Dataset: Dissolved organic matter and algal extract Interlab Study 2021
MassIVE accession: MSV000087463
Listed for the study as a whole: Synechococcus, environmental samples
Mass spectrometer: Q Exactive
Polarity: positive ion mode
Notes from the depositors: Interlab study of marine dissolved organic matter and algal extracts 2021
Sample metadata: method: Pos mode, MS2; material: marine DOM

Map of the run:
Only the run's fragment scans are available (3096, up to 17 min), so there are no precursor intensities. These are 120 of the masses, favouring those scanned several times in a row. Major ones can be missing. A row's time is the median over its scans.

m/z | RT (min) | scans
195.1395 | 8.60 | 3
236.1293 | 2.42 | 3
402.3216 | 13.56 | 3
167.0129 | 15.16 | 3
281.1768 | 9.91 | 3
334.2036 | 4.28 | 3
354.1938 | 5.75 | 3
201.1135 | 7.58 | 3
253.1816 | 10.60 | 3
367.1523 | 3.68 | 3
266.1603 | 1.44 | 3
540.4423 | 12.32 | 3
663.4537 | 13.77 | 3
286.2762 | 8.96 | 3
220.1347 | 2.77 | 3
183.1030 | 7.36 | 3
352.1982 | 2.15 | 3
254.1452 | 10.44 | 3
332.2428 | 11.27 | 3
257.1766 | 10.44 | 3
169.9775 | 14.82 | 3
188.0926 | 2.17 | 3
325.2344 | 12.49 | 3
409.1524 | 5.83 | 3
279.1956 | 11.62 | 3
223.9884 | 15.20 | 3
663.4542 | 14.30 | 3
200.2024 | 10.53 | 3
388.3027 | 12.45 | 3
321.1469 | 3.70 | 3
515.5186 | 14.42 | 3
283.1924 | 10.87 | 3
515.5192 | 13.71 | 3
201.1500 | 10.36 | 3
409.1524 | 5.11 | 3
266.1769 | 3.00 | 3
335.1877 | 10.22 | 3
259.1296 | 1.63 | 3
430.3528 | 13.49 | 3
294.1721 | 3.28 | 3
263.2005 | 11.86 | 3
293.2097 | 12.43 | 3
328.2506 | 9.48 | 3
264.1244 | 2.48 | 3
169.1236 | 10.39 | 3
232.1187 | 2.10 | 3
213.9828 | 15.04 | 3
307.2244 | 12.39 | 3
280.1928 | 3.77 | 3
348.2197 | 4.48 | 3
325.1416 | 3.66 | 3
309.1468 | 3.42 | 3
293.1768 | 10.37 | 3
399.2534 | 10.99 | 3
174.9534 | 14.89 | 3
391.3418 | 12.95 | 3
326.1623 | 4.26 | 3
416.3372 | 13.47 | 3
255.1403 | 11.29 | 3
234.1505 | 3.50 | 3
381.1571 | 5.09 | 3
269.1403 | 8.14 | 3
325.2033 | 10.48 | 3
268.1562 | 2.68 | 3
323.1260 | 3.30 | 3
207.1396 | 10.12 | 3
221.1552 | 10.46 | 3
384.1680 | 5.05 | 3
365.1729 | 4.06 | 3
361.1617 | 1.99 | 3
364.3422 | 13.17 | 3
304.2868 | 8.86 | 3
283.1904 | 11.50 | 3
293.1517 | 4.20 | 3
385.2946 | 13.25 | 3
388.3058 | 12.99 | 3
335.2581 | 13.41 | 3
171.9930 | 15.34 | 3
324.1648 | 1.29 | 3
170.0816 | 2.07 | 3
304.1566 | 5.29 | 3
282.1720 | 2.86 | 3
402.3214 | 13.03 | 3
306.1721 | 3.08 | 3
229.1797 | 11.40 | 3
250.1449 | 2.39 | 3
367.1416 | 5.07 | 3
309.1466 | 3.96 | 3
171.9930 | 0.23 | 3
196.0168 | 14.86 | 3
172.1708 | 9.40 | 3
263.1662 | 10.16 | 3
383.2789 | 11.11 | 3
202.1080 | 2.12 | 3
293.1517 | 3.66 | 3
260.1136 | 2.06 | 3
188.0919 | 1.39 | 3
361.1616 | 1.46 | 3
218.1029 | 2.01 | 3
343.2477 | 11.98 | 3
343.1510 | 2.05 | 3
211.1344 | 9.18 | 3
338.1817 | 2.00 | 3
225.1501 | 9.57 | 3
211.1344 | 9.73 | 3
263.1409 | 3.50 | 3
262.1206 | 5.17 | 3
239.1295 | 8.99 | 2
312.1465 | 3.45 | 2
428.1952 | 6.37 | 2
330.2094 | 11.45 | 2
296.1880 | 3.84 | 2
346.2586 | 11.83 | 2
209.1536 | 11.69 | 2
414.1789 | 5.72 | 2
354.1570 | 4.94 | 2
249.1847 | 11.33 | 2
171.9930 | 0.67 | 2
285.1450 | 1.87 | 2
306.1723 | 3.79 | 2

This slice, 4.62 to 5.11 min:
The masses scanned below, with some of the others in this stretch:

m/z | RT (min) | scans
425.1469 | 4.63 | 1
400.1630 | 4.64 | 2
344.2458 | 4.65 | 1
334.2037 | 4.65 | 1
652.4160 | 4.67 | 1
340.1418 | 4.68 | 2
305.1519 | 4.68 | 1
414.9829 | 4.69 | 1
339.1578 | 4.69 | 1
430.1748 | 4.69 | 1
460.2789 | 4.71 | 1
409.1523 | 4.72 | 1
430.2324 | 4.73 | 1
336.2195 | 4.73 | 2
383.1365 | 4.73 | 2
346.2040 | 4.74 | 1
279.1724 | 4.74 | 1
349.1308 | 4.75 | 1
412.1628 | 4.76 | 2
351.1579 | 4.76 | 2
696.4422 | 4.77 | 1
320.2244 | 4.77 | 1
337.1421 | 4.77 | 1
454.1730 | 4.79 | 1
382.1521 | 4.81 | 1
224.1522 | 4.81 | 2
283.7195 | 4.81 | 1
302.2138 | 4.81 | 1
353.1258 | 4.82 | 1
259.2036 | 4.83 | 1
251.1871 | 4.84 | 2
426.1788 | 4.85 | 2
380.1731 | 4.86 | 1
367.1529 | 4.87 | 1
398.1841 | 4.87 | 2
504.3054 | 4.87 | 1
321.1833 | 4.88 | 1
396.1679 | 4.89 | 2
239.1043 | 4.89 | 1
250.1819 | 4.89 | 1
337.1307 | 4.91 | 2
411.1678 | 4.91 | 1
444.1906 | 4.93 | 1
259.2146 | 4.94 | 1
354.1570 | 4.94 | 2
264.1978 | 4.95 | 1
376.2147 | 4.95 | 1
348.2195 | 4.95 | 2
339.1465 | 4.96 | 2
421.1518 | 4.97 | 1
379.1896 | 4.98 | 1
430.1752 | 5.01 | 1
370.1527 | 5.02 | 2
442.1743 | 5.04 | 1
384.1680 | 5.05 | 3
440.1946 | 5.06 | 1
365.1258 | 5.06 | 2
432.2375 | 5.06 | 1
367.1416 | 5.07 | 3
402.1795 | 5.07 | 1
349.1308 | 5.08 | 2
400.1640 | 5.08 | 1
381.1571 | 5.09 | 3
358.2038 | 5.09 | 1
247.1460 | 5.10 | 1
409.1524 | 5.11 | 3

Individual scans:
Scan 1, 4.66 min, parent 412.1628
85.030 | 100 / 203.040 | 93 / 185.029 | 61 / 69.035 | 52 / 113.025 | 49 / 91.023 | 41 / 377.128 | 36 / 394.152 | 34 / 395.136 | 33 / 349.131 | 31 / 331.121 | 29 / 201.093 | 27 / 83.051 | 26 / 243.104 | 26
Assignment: Tentative composition C19H26NO9+.
Peak assignments: m/z 395.136 C19H23O9+ (loss of NH3); m/z 377.128 C19H21O8+ (loss of H2O + NH3); m/z 349.131 C18H21O7+ (loss of CH5NO2); m/z 331.121 C18H19O6+; m/z 243.104 C15H15O3+; m/z 201.093 C13H13O2+; m/z 113.025 C5H5O3+; m/z 85.030 C4H5O2+; m/z 83.051 C5H7O+; m/z 69.035 C4H5O+

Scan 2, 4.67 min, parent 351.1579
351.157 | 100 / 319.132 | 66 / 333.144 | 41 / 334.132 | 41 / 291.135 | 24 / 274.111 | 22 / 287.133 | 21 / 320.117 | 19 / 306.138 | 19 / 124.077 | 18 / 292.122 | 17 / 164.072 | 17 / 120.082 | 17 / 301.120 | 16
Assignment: Ion formula C17H23N2O6+; adduct and structure open.
Peak assignments: m/z 351.157 precursor; m/z 334.132 C17H20NO6+ (loss of NH3); m/z 320.117 C16H18NO6+ (loss of CH5N); m/z 319.132 C16H19N2O5+ (loss of CH4O); m/z 306.138 C16H20NO5+ (loss of CH3NO); m/z 301.120 C16H17N2O4+; m/z 292.122 C15H18NO5+ (loss of C2H5NO); m/z 274.111 C15H16NO4+ (loss of C2H7NO2); m/z 164.072 C9H10NO2+; m/z 124.077 C7H10NO+; m/z 120.082 C8H10N+

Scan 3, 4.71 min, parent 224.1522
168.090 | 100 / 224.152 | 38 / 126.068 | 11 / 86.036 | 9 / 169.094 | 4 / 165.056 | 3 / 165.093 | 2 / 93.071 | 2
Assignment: Likely formula C10H17N5O ([M+H]+, ion C10H18N5O+). Class: Triazines.
Peak assignments: m/z 224.152 precursor; m/z 168.090 C6H10N5O+ (loss of C4H8); m/z 126.068 C5H8N3O+ (loss of C5H10N2)
Structure candidates for C10H17N5O [M+H]+, most likely first: CC(C)(C)Nc1nc(NC2CC2)nc(=O)[nH]1 (49%); C=CCOc1nc(N)nc(NC(C)(C)C)n1 (in silico) (4%); none of these (47%)

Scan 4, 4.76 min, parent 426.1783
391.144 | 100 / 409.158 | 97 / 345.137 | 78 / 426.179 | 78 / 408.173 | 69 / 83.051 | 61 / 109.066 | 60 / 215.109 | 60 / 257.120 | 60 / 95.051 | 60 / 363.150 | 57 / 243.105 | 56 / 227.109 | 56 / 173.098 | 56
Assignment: Tentative composition C20H28NO9+.
Peak assignments: m/z 426.179 precursor; m/z 391.144 C20H23O8+ (loss of H2O + NH3); m/z 345.137 C19H21O6+; m/z 257.120 C16H17O3+; m/z 243.105 C15H15O3+; m/z 227.109 C15H15O2+; m/z 215.109 C14H15O2+; m/z 173.098 C12H13O+; m/z 109.066 C7H9O+; m/z 95.051 C6H7O+; m/z 83.051 C5H7O+

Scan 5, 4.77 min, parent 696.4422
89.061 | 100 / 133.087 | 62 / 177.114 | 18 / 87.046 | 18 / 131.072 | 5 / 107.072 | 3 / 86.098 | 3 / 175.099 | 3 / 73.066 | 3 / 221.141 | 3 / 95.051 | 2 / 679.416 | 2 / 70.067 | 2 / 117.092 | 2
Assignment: [M+NH4]+ of C30H62O16, probably HO-PEG15-OH, OCCOCCOCCOCCOCCOCCOCCOCCOCCOCCOCCOCCOCCOCCOCCO. Class: Organooxygen compounds.
Peak assignments: m/z 177.114 C8H17O4+; m/z 131.072 C6H11O3+; m/z 89.061 C4H9O2+; m/z 87.046 C4H7O2+
Structure candidates for C30H62O16 [M+NH4]+, most likely first: HO-PEG15-OH, OCCOCCOCCOCCOCCOCCOCCOCCOCCOCCOCCOCCOCCOCCOCCO (88%); none of these (12%)

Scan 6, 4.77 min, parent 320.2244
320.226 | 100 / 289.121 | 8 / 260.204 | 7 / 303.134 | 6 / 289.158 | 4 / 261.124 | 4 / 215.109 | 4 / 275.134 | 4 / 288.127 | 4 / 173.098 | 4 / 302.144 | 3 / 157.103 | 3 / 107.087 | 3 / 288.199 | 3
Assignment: Tentative composition C19H30NO3+.
Peak assignments: m/z 320.226 precursor; m/z 288.199 C18H26NO2+ (loss of CH4O); m/z 260.204 C17H26NO+ (loss of C2H4O2); m/z 173.098 C12H13O+; m/z 157.103 C12H13+; m/z 107.087 C8H11+

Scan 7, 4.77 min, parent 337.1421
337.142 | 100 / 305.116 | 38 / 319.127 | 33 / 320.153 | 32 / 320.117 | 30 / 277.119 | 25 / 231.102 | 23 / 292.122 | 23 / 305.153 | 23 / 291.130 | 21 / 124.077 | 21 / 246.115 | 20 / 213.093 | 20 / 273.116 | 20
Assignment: Tentative composition C16H21N2O6+. This spectrum alone may not be enough to confirm it.
Peak assignments: m/z 337.142 precursor; m/z 320.117 C16H18NO6+ (loss of NH3); m/z 305.116 C15H17N2O5+ (loss of CH4O); m/z 292.122 C15H18NO5+ (loss of CH3NO); m/z 246.115 C14H16NO3+ (loss of C2H5NO3); m/z 213.093 C14H13O2+; m/z 124.077 C7H10NO+

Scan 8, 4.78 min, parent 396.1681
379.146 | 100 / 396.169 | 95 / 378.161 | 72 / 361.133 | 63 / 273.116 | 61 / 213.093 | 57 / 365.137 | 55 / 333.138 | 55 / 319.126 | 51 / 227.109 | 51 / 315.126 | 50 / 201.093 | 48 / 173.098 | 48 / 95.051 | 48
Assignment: Tentative composition C19H26NO8+.
Peak assignments: m/z 396.169 precursor; m/z 378.161 C19H24NO7+ (loss of H2O); m/z 361.133 C19H21O7+ (loss of H2O + NH3); m/z 333.138 C18H21O6+ (loss of CH5NO2); m/z 315.126 C18H19O5+; m/z 273.116 C16H17O4+; m/z 227.109 C15H15O2+; m/z 213.093 C14H13O2+; m/z 201.093 C13H13O2+; m/z 173.098 C12H13O+; m/z 95.051 C6H7O+

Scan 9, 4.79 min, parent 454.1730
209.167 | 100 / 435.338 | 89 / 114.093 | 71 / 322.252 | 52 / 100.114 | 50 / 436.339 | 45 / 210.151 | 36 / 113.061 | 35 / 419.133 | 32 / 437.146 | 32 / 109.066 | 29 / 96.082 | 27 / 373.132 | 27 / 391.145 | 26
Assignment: Fragments with one fitting formula: 114.093 C6H12NO+, 113.061 C6H9O2+, 109.066 C7H9O+, 100.114 C6H14N+, 96.082 C6H10N+.

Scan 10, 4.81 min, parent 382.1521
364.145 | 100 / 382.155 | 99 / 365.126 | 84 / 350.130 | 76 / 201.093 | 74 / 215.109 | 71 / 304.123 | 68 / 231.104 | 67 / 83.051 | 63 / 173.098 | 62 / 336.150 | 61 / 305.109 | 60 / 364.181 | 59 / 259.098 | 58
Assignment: Ion formula C18H24NO8+; adduct and structure open.
Peak assignments: m/z 382.155 precursor; m/z 365.126 C18H21O8+ (loss of NH3); m/z 259.098 C15H15O4+; m/z 231.104 C14H15O3+; m/z 215.109 C14H15O2+; m/z 201.093 C13H13O2+; m/z 173.098 C12H13O+; m/z 83.051 C5H7O+

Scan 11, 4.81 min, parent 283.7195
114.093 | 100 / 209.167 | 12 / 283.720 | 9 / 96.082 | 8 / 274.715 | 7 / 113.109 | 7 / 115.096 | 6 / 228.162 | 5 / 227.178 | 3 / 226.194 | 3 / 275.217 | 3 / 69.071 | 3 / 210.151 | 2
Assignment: No annotation.

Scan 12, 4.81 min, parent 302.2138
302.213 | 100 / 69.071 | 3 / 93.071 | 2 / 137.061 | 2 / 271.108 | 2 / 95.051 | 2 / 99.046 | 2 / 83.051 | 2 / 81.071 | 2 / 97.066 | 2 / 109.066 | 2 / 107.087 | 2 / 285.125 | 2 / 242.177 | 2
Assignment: Tentative composition C19H28NO2+.
Peak assignments: m/z 302.213 precursor; m/z 137.061 C8H9O2+; m/z 109.066 C7H9O+; m/z 107.087 C8H11+; m/z 99.046 C5H7O2+; m/z 97.066 C6H9O+; m/z 95.051 C6H7O+; m/z 93.071 C7H9+; m/z 83.051 C5H7O+; m/z 81.071 C6H9+; m/z 69.071 C5H9+

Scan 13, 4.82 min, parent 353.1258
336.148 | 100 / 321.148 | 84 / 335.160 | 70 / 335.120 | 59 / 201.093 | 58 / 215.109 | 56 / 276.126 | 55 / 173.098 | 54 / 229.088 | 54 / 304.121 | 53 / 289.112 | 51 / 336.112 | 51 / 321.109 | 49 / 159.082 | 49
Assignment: Likely formula C17H20O8 ([M+H]+, ion C17H21O8+).
Peak assignments: m/z 289.112 C16H17O5+ (loss of CH2O2 + H2O); m/z 229.088 C14H13O3+; m/z 215.109 C14H15O2+; m/z 201.093 C13H13O2+; m/z 173.098 C12H13O+; m/z 159.082 C11H11O+

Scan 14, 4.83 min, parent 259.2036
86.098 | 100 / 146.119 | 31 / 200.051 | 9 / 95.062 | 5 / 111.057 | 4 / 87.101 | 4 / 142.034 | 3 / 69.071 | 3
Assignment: [M+H]+ of C13H26N2O3; a weak lead is Leu-leu-ome, COC(=O)C(CC(C)C)NC(=O)C(N)CC(C)C or something close to it. Class: Carboxylic acids and derivatives.
Peak assignments: m/z 146.119 C7H16NO2+; m/z 95.062 C5H7N2+; m/z 86.098 C5H12N+

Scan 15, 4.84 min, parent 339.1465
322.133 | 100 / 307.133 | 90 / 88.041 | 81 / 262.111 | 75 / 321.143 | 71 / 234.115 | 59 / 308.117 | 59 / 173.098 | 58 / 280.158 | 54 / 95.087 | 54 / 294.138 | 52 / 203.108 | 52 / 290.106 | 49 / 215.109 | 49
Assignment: Tentative composition C17H23O7+.
Peak assignments: m/z 215.109 C14H15O2+; m/z 203.108 C13H15O2+; m/z 173.098 C12H13O+; m/z 95.087 C7H11+

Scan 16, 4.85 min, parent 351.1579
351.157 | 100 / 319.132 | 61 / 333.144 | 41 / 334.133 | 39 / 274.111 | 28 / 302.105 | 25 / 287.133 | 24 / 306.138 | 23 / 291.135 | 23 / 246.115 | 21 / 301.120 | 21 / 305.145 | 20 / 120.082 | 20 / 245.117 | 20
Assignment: Tentative composition C17H23N2O6+.
Peak assignments: m/z 351.157 precursor; m/z 334.133 C17H20NO6+ (loss of NH3); m/z 319.132 C16H19N2O5+ (loss of CH4O); m/z 306.138 C16H20NO5+ (loss of CH3NO); m/z 302.105 C16H16NO5+; m/z 274.111 C15H16NO4+ (loss of C2H7NO2); m/z 246.115 C14H16NO3+; m/z 245.117 C10H17N2O5+; m/z 120.082 C8H10N+

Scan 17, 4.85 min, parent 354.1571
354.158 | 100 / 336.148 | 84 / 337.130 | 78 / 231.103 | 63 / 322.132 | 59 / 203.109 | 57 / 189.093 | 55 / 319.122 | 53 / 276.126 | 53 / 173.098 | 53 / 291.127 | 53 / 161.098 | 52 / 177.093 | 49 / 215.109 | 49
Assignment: Ion formula C17H24NO7+; adduct and structure open.
Peak assignments: m/z 354.158 precursor; m/z 337.130 C17H21O7+ (loss of NH3); m/z 336.148 C17H22NO6+ (loss of H2O); m/z 322.132 C16H20NO6+ (loss of CH4O); m/z 319.122 C17H19O6+ (loss of H2O + NH3); m/z 291.127 C16H19O5+ (loss of CH5NO2); m/z 276.126 C15H18NO4+ (loss of C2H6O3); m/z 231.103 C14H15O3+; m/z 215.109 C14H15O2+; m/z 203.109 C13H15O2+; m/z 189.093 C12H13O2+; m/z 177.093 C11H13O2+; m/z 173.098 C12H13O+; m/z 161.098 C11H13O+

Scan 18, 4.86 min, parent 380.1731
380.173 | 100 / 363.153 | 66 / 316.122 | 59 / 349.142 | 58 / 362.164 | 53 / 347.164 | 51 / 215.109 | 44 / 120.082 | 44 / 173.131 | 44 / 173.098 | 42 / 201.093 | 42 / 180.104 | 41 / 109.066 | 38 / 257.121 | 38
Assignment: Tentative composition C19H26NO7+.
Peak assignments: m/z 380.173 precursor; m/z 362.164 C19H24NO6+ (loss of H2O); m/z 316.122 C17H18NO5+; m/z 257.121 C16H17O3+; m/z 215.109 C14H15O2+; m/z 201.093 C13H13O2+; m/z 180.104 C10H14NO2+; m/z 173.098 C12H13O+; m/z 109.066 C7H9O+

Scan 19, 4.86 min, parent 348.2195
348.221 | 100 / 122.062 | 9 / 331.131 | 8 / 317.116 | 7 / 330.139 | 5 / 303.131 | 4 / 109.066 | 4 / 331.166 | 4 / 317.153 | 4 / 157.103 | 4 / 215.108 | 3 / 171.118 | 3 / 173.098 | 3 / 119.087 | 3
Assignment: Ion formula C20H30NO4+; adduct and structure open.
Peak assignments: m/z 348.221 precursor; m/z 173.098 C12H13O+; m/z 171.118 C13H15+; m/z 157.103 C12H13+; m/z 119.087 C9H11+; m/z 109.066 C7H9O+

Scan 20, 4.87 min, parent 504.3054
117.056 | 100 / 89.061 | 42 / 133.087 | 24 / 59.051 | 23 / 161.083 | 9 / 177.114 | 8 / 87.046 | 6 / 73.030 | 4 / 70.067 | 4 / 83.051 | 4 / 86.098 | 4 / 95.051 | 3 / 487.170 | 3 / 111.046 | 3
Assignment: [M+NH4]+ of C21H42O12, probably COC(=O)COCCOCCOCCOCCOCCOCCOCCOCCOCCO. Class: Carboxylic acids and derivatives.
Peak assignments: m/z 177.114 C8H17O4+; m/z 161.083 C7H13O4+; m/z 117.056 C5H9O3+; m/z 89.061 C4H9O2+; m/z 87.046 C4H7O2+; m/z 59.051 C3H7O+
Structure candidates for C21H42O12 [M+NH4]+, most likely first: COC(=O)COCCOCCOCCOCCOCCOCCOCCOCCOCCO (76%); none of these (24%)

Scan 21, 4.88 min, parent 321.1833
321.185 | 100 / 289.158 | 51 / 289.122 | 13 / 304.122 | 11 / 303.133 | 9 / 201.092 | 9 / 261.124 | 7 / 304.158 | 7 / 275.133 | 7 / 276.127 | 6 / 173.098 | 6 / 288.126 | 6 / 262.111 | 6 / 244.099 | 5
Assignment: Ranked ion formulas (unconfirmed): C17H25N2O4+, score 0.72. If C17H25N2O4+: fragments: 304.158 C17H22NO4+, 289.158 C16H21N2O3+, 276.127 C15H18NO4+, 262.111 C14H16NO4+, 244.099 C14H14NO3+, 201.092 C13H13O2+, 173.098 C12H13O+. Losses from the precursor: NH3 to 304.158, CH4O to 289.158, C2H7N to 276.127, C3H9N to 262.111.

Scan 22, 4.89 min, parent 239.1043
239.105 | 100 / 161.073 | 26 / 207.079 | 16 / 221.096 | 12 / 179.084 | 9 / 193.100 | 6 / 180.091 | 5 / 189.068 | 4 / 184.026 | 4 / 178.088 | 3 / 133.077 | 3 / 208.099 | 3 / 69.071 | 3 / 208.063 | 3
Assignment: Likely formula C11H14N2O4 ([M+H]+, ion C11H15N2O4+).
Peak assignments: m/z 239.105 precursor; m/z 208.063 C10H10NO4+ (loss of CH5N); m/z 207.079 C10H11N2O3+ (loss of CH4O); m/z 193.100 C10H13N2O2+ (loss of CH2O2); m/z 189.068 C10H9N2O2+; m/z 180.091 C9H12N2O2+•; m/z 179.084 C9H11N2O2+ (loss of C2H4O2); m/z 178.088 C10H12NO2+ (loss of CH3NO2); m/z 161.073 C9H9N2O+ (loss of C2H6O3); m/z 133.077 C8H9N2+; m/z 69.071 C5H9+
Structure candidates for C11H14N2O4 [M+H]+, most likely first: 3-[5-(3-methoxy-3-oxopropyl)pyrazin-2-yl]propanoic acid, COC(=O)CCc1cnc(CCC(=O)O)cn1 (17%); none of these (83%)

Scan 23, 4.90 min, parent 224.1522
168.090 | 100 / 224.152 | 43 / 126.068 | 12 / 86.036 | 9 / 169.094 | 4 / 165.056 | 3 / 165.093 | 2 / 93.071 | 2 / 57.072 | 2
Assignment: Likely formula C10H17N5O ([M+H]+, ion C10H18N5O+).
Peak assignments: m/z 224.152 precursor; m/z 168.090 C6H10N5O+ (loss of C4H8); m/z 126.068 C5H8N3O+ (loss of C5H10N2)
Structure candidates for C10H17N5O [M+H]+, most likely first: CC(C)(C)Nc1nc(NC2CC2)nc(=O)[nH]1 (49%); C=CCOc1nc(N)nc(NC(C)(C)C)n1 (in silico) (4%); none of these (47%)

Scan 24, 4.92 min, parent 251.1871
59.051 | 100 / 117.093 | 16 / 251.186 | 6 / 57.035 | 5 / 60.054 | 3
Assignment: Tentative composition C12H27O5+. This spectrum alone may not be enough to confirm it.
Peak assignments: m/z 251.186 precursor; m/z 117.093 C6H13O2+; m/z 59.051 C3H7O+; m/z 57.035 C3H5O+
Structure candidates for C12H26O5 [M+H]+, most likely first: Tetrapropylene glycol, CC(O)COC(C)COC(C)COC(C)CO (19%); none of these (81%)

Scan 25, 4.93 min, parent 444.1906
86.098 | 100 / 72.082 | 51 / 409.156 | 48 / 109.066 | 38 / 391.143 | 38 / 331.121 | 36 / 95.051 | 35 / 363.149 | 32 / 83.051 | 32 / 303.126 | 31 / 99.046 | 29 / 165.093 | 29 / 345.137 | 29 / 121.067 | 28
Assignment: Tentative composition C20H30NO10+. This ion alone may not settle the call.
Peak assignments: m/z 391.143 C20H23O8+ (loss of 2 H2O + NH3); m/z 363.149 C19H23O7+; m/z 345.137 C19H21O6+; m/z 331.121 C18H19O6+; m/z 303.126 C17H19O5+; m/z 165.093 C10H13O2+; m/z 121.067 C8H9O+; m/z 109.066 C7H9O+; m/z 99.046 C5H7O2+; m/z 95.051 C6H7O+; m/z 86.098 C5H12N+; m/z 83.051 C5H7O+; m/z 72.082 C4H10N+

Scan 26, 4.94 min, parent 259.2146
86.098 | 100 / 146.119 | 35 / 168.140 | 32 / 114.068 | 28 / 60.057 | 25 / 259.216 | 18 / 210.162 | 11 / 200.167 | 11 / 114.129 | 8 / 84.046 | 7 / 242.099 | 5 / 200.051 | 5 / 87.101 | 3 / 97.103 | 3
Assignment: Level 4: C12H26N4O2 | [M+H]+.
Peak assignments: m/z 259.216 precursor; m/z 210.162 C11H20N3O+; m/z 200.167 C11H22NO2+ (loss of CH5N3); m/z 168.140 C10H18NO+ (loss of C2H9N3O); m/z 146.119 C7H16NO2+; m/z 114.129 C7H16N+; m/z 114.068 C4H8N3O+; m/z 86.098 C5H12N+; m/z 84.046 C4H6NO+

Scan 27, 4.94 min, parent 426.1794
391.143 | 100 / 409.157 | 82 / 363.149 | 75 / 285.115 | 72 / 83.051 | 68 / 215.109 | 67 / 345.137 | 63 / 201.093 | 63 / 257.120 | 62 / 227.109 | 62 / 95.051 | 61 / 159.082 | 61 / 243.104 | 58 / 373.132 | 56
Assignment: Tentative composition C20H28NO9+.
Peak assignments: m/z 391.143 C20H23O8+ (loss of H2O + NH3); m/z 373.132 C20H21O7+ (loss of 2 H2O + NH3); m/z 363.149 C19H23O7+ (loss of CH5NO2); m/z 345.137 C19H21O6+; m/z 285.115 C17H17O4+; m/z 257.120 C16H17O3+; m/z 243.104 C15H15O3+; m/z 227.109 C15H15O2+; m/z 215.109 C14H15O2+; m/z 201.093 C13H13O2+; m/z 159.082 C11H11O+; m/z 95.051 C6H7O+; m/z 83.051 C5H7O+

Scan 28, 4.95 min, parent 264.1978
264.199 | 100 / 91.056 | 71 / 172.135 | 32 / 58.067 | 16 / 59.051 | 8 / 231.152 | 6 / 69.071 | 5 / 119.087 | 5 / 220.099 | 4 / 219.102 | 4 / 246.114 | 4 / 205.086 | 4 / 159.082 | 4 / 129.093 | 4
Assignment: Ranked ion formulas (unconfirmed): C16H26NO2+, score 0.57. If right, neutral C16H25NO2, [M+H]+. If C16H26NO2+: assigned product ions: 172.135 C9H18NO2+, 129.093 C7H13O2+, 119.087 C9H11+, 91.056 C7H7+, 69.071 C5H9+, 59.051 C3H7O+, 58.067 C3H8N+.

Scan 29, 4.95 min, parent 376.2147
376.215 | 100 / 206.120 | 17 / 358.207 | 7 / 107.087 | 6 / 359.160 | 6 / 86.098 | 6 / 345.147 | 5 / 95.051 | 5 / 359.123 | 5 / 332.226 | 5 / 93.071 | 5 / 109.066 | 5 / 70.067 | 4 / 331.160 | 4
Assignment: Tentative composition C21H30NO5+.
Peak assignments: m/z 376.215 precursor; m/z 358.207 C21H28NO4+ (loss of H2O); m/z 332.226 C20H30NO3+ (loss of CO2); m/z 206.120 C12H16NO2+; m/z 109.066 C7H9O+; m/z 107.087 C8H11+; m/z 95.051 C6H7O+; m/z 93.071 C7H9+; m/z 86.098 C5H12N+; m/z 70.067 C4H8N+

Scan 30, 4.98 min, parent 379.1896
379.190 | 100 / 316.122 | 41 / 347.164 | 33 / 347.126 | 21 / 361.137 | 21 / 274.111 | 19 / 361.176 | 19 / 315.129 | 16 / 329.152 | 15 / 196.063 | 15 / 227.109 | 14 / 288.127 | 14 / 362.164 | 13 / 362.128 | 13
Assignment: Losses from the precursor: NH3 to 362.164, CH4O to 347.164, C3H9NO2 to 288.127.

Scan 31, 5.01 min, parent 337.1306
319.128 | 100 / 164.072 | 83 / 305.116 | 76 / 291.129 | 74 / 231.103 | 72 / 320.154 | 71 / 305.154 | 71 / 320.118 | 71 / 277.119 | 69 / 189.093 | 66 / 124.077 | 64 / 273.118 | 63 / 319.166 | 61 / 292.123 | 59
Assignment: Tentative composition C17H21O7+.

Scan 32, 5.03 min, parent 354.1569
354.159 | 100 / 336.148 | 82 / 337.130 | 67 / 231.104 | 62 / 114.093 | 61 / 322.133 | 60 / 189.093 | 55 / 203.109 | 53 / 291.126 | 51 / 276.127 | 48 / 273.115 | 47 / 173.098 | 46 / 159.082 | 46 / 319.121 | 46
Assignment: Ion formula C17H24NO7+; adduct and structure open.
Peak assignments: m/z 354.159 precursor; m/z 337.130 C17H21O7+ (loss of NH3); m/z 336.148 C17H22NO6+ (loss of H2O); m/z 322.133 C16H20NO6+ (loss of CH4O); m/z 319.121 C17H19O6+ (loss of H2O + NH3); m/z 291.126 C16H19O5+ (loss of CH5NO2); m/z 276.127 C15H18NO4+ (loss of C2H6O3); m/z 273.115 C16H17O4+; m/z 231.104 C14H15O3+; m/z 203.109 C13H15O2+; m/z 189.093 C12H13O2+; m/z 173.098 C12H13O+; m/z 159.082 C11H11O+

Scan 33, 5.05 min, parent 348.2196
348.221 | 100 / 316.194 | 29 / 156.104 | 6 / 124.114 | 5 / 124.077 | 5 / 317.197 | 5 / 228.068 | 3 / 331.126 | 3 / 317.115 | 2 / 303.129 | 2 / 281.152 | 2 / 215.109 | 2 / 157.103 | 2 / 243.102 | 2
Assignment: Likely formula C20H29NO4 ([M+H]+, ion C20H30NO4+).
Peak assignments: m/z 348.221 precursor; m/z 316.194 C19H26NO3+ (loss of CH4O); m/z 215.109 C14H15O2+; m/z 157.103 C12H13+; m/z 156.104 C8H14NO2+; m/z 124.114 C8H14N+; m/z 124.077 C7H10NO+

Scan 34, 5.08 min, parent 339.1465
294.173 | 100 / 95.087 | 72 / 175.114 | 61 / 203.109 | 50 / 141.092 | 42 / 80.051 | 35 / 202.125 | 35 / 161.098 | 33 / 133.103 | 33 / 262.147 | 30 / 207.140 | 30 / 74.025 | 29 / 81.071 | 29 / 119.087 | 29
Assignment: Tentative composition C17H23O7+. This ion alone may not settle the call.
Peak assignments: m/z 207.140 C13H19O2+; m/z 203.109 C13H15O2+; m/z 175.114 C12H15O+; m/z 161.098 C11H13O+; m/z 141.092 C8H13O2+; m/z 119.087 C9H11+; m/z 95.087 C7H11+; m/z 81.071 C6H9+

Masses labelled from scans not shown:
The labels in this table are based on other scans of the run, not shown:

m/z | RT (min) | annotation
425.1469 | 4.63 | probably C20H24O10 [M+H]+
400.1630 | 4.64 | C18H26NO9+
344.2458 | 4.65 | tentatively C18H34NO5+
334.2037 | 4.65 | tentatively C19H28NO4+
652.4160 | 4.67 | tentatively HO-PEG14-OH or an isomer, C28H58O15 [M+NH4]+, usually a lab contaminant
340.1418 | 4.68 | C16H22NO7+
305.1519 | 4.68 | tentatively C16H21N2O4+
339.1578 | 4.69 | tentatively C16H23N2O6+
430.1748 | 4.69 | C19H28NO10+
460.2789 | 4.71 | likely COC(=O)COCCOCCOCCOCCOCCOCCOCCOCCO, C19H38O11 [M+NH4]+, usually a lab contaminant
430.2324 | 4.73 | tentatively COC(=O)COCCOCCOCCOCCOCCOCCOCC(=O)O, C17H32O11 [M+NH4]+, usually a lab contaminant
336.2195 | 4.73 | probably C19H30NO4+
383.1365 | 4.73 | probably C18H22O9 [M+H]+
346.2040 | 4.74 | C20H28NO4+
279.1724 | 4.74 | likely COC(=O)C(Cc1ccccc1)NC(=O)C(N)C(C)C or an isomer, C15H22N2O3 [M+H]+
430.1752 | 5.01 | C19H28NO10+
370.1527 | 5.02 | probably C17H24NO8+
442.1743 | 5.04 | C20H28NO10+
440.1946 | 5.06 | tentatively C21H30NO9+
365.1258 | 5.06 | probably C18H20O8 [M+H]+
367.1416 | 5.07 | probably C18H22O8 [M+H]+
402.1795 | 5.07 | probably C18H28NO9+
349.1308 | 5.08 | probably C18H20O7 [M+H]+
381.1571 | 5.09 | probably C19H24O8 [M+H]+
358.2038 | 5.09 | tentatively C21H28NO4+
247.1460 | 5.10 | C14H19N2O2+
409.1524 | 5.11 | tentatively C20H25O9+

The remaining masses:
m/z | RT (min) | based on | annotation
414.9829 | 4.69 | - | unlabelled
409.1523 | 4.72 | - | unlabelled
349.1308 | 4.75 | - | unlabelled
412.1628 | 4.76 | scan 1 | tentatively C19H26NO9+
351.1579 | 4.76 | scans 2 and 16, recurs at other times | C17H23N2O6+ (perhaps background, or a peak's tail)
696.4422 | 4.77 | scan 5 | likely HO-PEG15-OH, C30H62O16 [M+NH4]+, usually a lab contaminant
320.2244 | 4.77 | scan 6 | tentatively C19H30NO3+
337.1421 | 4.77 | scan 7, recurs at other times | tentatively C16H21N2O6+ (perhaps background, or a peak's tail)
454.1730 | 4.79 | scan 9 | unlabelled
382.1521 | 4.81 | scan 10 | C18H24NO8+
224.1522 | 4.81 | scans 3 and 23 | probably C10H17N5O [M+H]+
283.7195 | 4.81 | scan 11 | unlabelled
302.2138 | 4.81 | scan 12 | tentatively C19H28NO2+
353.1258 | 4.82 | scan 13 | probably C17H20O8 [M+H]+
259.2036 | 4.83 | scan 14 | tentatively Leu-leu-ome or an isomer, C13H26N2O3 [M+H]+
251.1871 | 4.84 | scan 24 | tentatively C12H27O5+
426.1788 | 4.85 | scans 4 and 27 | tentatively C20H28NO9+
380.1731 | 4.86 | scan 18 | tentatively C19H26NO7+
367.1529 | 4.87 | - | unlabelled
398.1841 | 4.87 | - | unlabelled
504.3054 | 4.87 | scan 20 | likely COC(=O)COCCOCCOCCOCCOCCOCCOCCOCCOCCO, C21H42O12 [M+NH4]+, usually a lab contaminant
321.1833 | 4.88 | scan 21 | unlabelled
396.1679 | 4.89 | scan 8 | tentatively C19H26NO8+
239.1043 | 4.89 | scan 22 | probably C11H14N2O4 [M+H]+
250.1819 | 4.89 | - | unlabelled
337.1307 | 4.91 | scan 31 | tentatively C17H21O7+
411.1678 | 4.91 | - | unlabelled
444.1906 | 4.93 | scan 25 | tentatively C20H30NO10+
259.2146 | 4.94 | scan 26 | probably C12H26N4O2 [M+H]+
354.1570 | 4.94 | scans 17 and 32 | C17H24NO7+
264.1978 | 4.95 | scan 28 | unlabelled
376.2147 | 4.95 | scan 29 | tentatively C21H30NO5+
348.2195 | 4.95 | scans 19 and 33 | probably C20H29NO4 [M+H]+
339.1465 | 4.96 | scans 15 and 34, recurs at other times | tentatively C17H23O7+ (perhaps background, or a peak's tail)
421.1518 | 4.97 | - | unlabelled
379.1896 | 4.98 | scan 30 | unlabelled
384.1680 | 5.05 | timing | probably [M+NH4]+ of the molecule that gives 367.1416 (C18H22O8)
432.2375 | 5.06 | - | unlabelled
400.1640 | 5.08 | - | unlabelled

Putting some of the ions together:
- At 5.07 min, 2 masses probably come from one molecule, C18H22O8: 367.1416 [M+H]+ and 384.1680 [M+NH4]+.